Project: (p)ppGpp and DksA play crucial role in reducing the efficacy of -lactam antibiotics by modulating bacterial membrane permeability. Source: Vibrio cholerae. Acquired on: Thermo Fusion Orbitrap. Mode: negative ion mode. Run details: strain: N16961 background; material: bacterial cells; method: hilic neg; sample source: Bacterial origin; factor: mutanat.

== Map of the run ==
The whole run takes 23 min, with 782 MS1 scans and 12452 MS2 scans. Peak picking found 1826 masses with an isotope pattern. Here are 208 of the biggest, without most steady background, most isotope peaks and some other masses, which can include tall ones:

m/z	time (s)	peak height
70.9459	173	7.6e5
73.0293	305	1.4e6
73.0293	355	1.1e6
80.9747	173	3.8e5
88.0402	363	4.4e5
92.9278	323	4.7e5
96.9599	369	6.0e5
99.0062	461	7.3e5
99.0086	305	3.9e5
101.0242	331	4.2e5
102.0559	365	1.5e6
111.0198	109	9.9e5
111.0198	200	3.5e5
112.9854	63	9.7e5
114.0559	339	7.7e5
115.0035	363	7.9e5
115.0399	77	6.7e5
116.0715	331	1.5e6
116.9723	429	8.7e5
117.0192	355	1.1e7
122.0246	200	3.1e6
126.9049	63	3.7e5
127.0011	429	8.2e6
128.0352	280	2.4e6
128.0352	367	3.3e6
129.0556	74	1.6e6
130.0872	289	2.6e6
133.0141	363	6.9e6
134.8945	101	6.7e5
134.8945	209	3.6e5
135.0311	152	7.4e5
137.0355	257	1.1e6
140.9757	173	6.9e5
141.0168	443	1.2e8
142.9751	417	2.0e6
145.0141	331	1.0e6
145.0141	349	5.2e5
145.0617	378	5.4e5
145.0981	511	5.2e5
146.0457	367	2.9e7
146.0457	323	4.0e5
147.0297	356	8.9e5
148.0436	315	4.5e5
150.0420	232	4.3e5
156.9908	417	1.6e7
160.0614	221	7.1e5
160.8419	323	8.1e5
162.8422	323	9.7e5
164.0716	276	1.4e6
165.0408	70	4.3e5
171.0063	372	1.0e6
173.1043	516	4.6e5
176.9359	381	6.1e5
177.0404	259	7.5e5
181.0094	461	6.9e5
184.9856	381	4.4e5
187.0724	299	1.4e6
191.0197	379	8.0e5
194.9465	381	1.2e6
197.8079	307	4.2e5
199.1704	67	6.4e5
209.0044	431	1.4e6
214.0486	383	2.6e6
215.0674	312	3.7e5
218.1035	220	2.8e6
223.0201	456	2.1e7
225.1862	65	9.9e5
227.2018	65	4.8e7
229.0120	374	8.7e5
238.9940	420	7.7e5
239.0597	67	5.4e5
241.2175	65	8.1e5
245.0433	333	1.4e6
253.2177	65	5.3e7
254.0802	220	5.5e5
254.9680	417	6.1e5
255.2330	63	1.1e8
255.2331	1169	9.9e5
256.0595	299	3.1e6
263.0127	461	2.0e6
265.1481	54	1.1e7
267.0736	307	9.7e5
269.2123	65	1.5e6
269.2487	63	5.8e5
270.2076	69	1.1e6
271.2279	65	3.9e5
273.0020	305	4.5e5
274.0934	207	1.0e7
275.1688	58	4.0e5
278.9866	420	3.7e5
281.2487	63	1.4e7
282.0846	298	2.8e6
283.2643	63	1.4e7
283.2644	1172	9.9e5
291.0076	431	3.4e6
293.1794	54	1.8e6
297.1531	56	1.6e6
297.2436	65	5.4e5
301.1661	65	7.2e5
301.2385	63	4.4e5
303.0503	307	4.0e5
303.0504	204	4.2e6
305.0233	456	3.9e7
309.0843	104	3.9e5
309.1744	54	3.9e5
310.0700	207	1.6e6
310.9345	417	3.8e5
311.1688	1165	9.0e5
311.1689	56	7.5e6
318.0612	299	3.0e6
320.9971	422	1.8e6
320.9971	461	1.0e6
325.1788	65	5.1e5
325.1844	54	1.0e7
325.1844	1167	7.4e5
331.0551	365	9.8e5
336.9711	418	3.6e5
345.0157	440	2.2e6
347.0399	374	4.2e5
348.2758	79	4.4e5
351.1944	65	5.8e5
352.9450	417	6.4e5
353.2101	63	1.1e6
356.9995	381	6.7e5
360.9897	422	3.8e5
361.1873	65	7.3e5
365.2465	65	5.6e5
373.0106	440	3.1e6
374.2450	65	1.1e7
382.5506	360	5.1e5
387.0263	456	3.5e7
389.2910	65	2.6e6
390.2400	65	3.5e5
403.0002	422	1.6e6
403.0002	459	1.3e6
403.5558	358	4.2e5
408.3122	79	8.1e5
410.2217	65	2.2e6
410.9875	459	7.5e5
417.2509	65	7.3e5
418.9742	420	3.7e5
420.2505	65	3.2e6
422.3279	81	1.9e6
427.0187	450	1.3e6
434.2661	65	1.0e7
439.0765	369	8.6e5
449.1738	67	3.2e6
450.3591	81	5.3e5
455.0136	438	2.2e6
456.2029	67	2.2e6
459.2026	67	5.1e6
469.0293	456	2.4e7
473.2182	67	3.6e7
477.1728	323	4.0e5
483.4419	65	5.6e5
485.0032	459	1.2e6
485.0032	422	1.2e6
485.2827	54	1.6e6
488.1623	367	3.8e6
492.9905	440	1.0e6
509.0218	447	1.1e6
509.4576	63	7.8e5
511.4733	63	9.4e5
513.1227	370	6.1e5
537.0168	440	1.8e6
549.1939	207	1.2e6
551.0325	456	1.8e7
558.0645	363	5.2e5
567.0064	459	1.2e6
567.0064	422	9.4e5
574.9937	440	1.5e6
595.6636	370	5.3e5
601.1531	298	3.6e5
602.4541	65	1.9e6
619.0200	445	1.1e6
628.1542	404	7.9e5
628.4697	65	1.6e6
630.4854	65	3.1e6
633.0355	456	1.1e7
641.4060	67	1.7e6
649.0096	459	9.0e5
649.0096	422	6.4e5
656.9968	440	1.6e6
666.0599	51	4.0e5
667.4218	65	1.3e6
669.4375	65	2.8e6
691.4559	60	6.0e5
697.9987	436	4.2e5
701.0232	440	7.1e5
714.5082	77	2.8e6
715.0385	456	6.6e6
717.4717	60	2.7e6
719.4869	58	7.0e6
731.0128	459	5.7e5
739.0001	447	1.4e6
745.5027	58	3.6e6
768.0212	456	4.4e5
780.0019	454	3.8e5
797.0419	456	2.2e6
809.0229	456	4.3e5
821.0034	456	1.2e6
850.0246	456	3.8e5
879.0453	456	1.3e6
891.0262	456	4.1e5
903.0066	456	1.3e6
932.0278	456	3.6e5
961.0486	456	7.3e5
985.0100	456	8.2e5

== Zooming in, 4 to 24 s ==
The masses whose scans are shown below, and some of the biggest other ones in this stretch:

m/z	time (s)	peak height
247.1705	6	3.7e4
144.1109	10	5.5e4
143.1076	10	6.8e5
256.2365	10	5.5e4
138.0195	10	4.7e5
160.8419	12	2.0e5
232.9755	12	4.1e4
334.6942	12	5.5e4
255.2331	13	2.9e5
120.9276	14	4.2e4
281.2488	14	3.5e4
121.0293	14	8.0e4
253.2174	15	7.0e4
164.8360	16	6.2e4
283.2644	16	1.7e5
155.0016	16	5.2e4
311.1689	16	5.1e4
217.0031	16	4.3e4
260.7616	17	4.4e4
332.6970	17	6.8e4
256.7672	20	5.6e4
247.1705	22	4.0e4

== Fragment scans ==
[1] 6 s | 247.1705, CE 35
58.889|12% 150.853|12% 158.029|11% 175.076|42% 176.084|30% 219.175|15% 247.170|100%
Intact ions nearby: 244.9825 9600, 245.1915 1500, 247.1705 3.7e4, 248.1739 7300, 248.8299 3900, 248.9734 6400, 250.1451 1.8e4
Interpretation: Likely formula C16H24O2 ([M-H]-, ion C16H23O2-).
Peak formulas, by exact mass:
- 247.170 C16H23O2- precursor
- 219.175 C15H23O-
- 176.084 C11H12O2-•
- 175.076 C11H11O2-
Ranked candidates for C16H24O2 [M-H]-:
- Cc1cc(C(C)(C)CC(C)(C)C)cc(C=O)c1O (28%)
- Cc1cc(C=O)c(O)c(C(C)(C)CC(C)(C)C)c1 (6%)
- none of these (66%)

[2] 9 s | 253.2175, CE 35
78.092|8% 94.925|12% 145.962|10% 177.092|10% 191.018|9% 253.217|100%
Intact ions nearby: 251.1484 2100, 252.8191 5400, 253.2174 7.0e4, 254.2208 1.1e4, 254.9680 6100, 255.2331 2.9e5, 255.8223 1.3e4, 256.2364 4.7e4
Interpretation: Tentative composition C16H29O2-.

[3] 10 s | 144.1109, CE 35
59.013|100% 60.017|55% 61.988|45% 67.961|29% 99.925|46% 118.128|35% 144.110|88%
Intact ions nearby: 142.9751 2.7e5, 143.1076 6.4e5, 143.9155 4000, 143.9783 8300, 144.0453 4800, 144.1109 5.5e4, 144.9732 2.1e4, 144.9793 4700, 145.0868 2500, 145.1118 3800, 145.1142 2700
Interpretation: Composition C8H15O2-; not identified further. The selected precursor is its M+1 isotope peak.

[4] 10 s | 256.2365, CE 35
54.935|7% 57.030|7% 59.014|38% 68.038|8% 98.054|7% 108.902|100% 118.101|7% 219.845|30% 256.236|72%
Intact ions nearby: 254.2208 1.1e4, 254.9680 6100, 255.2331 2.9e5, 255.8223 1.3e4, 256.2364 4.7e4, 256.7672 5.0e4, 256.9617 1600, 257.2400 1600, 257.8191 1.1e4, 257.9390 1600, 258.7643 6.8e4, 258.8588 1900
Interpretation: Composition C16H31O2-; not identified further. The selected precursor is its M+1 isotope peak. The spectrum may be mixed.

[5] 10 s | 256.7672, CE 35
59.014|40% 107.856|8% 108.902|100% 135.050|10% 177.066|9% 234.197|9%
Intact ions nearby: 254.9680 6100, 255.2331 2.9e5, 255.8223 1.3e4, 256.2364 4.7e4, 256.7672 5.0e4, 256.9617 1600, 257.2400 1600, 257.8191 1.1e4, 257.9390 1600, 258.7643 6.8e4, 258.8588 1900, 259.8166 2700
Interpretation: Reads as inorganic or metal-containing ion. This scan alone may not settle the call.

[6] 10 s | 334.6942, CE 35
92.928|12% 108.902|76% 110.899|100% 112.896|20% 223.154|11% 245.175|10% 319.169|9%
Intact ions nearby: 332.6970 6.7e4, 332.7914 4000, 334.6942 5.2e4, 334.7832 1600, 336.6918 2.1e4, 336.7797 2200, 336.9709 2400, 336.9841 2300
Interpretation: Reads as inorganic or metal-containing ion.

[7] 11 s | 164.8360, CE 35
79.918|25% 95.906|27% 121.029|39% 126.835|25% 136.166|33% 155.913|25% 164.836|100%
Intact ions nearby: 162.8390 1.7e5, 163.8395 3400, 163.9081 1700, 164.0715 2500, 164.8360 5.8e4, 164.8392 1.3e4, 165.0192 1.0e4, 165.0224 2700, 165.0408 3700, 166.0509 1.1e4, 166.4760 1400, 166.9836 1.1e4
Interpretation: Reads as inorganic or metal-containing ion.

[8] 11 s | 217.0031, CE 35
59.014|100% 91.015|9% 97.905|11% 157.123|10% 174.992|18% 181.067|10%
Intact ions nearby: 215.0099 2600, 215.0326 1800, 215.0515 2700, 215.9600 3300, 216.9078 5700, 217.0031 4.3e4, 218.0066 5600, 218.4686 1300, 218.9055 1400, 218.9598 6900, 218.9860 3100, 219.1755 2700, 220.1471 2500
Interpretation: Losses from the precursor: C2H2O to 174.992. Candidate ion formulas, none certain: C4H11O6P2-, score 0.12. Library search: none.

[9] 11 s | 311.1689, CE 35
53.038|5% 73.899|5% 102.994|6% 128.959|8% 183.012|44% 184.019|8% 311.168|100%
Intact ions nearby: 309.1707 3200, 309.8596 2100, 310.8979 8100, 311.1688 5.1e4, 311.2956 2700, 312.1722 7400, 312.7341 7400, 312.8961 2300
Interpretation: Tentative composition C17H27O3S-.
Peak formulas, by exact mass:
- 311.168 C17H27O3S- precursor
- 184.019 C8H8O3S-•
- 183.012 C8H7O3S-
Ranked candidates for C17H28O3S [M-H]-:
- 4-undecan-3-ylbenzenesulfonic acid, CCCCCCCCC(CC)c1ccc(S(=O)(=O)O)cc1 (16%)
- C11-LAS, CCCCCCC(CCCC)c1ccc(S(=O)(=O)O)cc1 (6%)
- 4-undecylbenzenesulfonic acid, CCCCCCCCCCCc1ccc(S(=O)(=O)O)cc1 (5%)
- 4-undecan-2-ylbenzenesulfonic acid, CCCCCCCCCC(C)c1ccc(S(=O)(=O)O)cc1 (3%)
- none of these (70%)

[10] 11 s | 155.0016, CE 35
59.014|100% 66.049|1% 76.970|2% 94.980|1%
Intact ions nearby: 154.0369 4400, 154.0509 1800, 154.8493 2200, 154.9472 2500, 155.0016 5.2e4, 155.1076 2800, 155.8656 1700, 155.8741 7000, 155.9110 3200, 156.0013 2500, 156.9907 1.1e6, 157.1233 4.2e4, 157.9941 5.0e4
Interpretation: Tentative composition C3H7O5S-. The call may need more than this one scan.
Peak formulas, by exact mass:
- 59.014 C2H3O2-
Ranked candidates for C3H8O5S [M-H]-:
- LLQ, O=S(=O)(O)CC(O)CO (45%)
- 2,2-dihydroxypropane-1-sulfonic acid, CC(O)(O)CS(=O)(=O)O (3%)
- none of these (52%)

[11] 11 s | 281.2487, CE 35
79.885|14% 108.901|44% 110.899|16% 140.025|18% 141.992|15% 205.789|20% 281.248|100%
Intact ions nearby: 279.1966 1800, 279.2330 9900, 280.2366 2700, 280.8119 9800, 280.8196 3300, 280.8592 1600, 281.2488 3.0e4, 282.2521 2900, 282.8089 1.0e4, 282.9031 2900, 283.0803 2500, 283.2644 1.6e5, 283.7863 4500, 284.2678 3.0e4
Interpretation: Tentative composition C18H33O2-. Much of the strong signal is not assigned to this ion.

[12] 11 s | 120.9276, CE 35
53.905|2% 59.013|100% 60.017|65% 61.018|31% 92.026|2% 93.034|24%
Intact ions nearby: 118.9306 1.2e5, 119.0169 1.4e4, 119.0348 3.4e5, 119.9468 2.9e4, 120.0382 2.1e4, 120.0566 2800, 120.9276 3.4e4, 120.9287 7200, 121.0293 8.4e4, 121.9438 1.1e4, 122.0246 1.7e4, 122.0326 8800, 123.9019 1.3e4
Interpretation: No confident formula. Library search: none. The spectrum may be mixed.

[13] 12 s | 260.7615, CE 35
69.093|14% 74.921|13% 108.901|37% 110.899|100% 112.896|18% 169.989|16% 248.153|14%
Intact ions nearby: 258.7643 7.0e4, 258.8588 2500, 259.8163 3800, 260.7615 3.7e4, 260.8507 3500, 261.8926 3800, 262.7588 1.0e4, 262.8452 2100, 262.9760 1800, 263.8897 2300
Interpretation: Reads as inorganic or metal-containing ion. This scan alone may not settle the call.

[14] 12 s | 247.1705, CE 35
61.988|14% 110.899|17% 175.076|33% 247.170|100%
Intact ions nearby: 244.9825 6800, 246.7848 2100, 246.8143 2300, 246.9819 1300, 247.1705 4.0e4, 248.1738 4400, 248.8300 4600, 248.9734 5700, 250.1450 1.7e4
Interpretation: Tentative composition C16H23O2-.
Peak formulas, by exact mass:
- 247.170 C16H23O2- precursor
- 175.076 C11H11O2-

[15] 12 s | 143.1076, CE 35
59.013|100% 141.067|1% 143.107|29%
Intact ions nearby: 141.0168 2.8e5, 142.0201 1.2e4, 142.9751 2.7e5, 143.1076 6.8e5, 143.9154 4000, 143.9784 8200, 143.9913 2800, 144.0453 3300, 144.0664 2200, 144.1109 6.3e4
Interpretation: Likely formula C8H16O2 ([M-H]-, ion C8H15O2-).
Peak formulas, by exact mass:
- 143.107 C8H15O2- precursor
- 59.013 C2H3O2-
Ranked candidates for C8H16O2 [M-H]-:
- Hexyl acetate, CCCCCCOC(C)=O (9%)
- octanoate, CCCCCCCC(=O)O (9%)
- none of these (82%)

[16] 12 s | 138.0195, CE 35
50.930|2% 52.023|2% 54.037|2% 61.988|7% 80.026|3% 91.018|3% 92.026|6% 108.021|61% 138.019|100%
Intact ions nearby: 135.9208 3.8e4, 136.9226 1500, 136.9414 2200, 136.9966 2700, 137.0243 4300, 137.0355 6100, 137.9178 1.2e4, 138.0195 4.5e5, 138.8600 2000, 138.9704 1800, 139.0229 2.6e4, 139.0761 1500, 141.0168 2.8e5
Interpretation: Composition C6H4NO3-; not identified further.

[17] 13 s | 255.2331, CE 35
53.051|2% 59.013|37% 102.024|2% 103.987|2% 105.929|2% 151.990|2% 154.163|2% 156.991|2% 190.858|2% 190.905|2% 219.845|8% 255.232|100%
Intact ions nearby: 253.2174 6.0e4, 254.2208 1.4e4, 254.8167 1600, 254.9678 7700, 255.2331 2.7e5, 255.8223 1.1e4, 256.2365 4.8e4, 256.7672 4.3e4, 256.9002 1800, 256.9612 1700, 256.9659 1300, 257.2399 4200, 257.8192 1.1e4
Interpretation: Composition C16H31O2-; not identified further. This scan alone may not settle the call.
Peak formulas, by exact mass:
- 255.232 C16H31O2- precursor
- 59.013 C2H3O2-
Ranked candidates for C16H32O2 [M-H]-:
- tetradecan-2-yl acetate, CCCCCCCCCCCCC(C)OC(C)=O (5%)
- Tetradecyl acetate, CCCCCCCCCCCCCCOC(C)=O (4%)
- tetradecan-6-yl acetate, CCCCCCCCC(CCCCC)OC(C)=O (3%)
- tetradecan-7-yl acetate, CCCCCCCC(CCCCCC)OC(C)=O (3%)
- none of these (85%)

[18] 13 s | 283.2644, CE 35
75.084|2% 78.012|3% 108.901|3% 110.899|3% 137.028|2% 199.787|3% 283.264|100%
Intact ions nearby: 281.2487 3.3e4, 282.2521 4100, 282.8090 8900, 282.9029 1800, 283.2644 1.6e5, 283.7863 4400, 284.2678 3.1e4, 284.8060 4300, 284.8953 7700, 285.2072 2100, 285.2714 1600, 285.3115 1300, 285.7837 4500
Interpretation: Tentative composition C18H35O2-.

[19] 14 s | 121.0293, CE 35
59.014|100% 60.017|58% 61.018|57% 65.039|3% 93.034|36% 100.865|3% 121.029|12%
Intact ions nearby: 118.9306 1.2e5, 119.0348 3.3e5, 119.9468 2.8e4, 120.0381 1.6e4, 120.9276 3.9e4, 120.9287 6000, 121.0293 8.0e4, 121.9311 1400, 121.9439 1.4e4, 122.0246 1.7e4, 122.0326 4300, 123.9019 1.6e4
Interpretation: Likely formula C7H6O2 ([M-H]-, ion C7H5O2-).

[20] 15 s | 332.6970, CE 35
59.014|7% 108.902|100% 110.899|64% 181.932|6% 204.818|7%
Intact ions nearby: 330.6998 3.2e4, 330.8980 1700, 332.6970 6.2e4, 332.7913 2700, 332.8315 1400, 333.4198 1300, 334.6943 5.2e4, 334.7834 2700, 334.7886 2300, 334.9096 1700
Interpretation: Reads as inorganic or metal-containing ion. This scan alone may not settle the call.

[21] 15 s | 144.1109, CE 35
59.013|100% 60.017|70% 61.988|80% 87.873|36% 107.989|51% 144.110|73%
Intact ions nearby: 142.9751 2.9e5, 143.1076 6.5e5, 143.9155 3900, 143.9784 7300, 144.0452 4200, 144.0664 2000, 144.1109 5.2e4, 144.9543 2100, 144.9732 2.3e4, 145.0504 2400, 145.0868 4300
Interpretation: Tentative composition C8H15O2-. The selected precursor is its M+1 isotope peak.

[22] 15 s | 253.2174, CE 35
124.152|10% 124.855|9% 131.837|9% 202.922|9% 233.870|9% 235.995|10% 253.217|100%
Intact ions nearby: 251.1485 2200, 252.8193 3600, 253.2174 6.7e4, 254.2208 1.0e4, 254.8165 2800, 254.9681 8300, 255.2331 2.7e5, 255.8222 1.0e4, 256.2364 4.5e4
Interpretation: Tentative composition C16H29O2-.

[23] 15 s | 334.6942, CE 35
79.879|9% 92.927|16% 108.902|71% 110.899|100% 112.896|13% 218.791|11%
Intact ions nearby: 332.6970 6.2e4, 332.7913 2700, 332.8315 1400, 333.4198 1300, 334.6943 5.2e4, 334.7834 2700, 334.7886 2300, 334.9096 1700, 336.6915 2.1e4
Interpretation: Reads as inorganic or metal-containing ion.

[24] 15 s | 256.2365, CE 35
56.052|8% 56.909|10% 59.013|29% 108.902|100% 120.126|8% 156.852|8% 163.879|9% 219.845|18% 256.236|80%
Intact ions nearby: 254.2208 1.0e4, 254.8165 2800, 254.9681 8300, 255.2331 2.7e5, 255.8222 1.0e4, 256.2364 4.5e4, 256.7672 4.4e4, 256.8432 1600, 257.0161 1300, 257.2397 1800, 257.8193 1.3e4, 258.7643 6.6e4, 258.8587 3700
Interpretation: Composition C16H31O2-; not identified further. The selected precursor is its M+1 isotope peak. The spectrum may be mixed.

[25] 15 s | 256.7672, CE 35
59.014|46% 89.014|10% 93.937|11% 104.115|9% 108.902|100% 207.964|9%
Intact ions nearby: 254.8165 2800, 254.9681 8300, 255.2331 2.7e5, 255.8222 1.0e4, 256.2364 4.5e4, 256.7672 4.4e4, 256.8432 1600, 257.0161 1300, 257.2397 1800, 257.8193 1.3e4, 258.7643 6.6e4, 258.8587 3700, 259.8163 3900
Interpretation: Reads as inorganic or metal-containing ion. This scan alone may not settle the call. The spectrum may be mixed.

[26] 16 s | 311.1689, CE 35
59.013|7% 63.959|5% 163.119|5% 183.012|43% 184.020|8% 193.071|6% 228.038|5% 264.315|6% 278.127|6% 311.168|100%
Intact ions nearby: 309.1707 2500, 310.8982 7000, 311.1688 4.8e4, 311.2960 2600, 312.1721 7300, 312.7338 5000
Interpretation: Likely formula C17H28O3S ([M-H]-, ion C17H27O3S-). Class: Benzene and substituted derivatives. This scan alone may not settle the call.
Peak formulas, by exact mass:
- 311.168 C17H27O3S- precursor
- 184.020 C8H8O3S-•
- 183.012 C8H7O3S-
- 59.013 C2H3O2-
Ranked candidates for C17H28O3S [M-H]-:
- 4-undecan-3-ylbenzenesulfonic acid, CCCCCCCCC(CC)c1ccc(S(=O)(=O)O)cc1 (12%)
- 4-undecan-6-ylbenzenesulfonic acid, CCCCCC(CCCCC)c1ccc(S(=O)(=O)O)cc1 (10%)
- C11-LAS, CCCCCCC(CCCC)c1ccc(S(=O)(=O)O)cc1 (6%)
- 4-undecan-2-ylbenzenesulfonic acid, CCCCCCCCCC(C)c1ccc(S(=O)(=O)O)cc1 (6%)
- none of these (66%)

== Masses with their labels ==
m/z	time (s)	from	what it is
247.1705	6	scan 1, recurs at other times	probably C16H24O2 [M-H]- (perhaps background, or a peak's tail)
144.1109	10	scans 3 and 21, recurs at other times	perhaps an isotope peak of C8H15O2- (perhaps background, or a peak's tail)
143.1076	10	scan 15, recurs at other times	probably C8H16O2 [M-H]- (perhaps background, or a peak's tail)
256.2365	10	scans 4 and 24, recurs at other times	perhaps an isotope peak of C16H31O2- (perhaps background, or a peak's tail)
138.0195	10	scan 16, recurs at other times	probably C6H4NO3- (perhaps background, or a peak's tail)
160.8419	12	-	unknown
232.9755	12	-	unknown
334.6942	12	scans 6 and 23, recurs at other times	probably an inorganic or metal-containing ion (perhaps background, or a peak's tail)
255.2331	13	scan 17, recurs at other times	probably C16H31O2- (perhaps background, or a peak's tail)
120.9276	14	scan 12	unknown
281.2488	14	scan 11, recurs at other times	tentatively C18H33O2- (the spectrum may be mixed) (perhaps background, or a peak's tail)
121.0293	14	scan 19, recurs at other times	probably C7H6O2 [M-H]- (perhaps background, or a peak's tail)
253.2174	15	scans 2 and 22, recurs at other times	tentatively C16H29O2- (perhaps background, or a peak's tail)
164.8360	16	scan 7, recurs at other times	probably an inorganic or metal-containing ion (perhaps background, or a peak's tail)
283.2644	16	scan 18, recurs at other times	tentatively C18H35O2- (perhaps background, or a peak's tail)
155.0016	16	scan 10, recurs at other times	tentatively C3H7O5S- (perhaps background, or a peak's tail)
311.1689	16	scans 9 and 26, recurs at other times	probably C17H28O3S [M-H]- (perhaps background, or a peak's tail)
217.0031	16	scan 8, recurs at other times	unknown (perhaps background, or a peak's tail)
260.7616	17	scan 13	probably an inorganic or metal-containing ion
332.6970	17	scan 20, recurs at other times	probably an inorganic or metal-containing ion (perhaps background, or a peak's tail)
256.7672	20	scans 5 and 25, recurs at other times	probably an inorganic or metal-containing ion (perhaps background, or a peak's tail)
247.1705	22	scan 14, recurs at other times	tentatively C16H23O2- (perhaps background, or a peak's tail)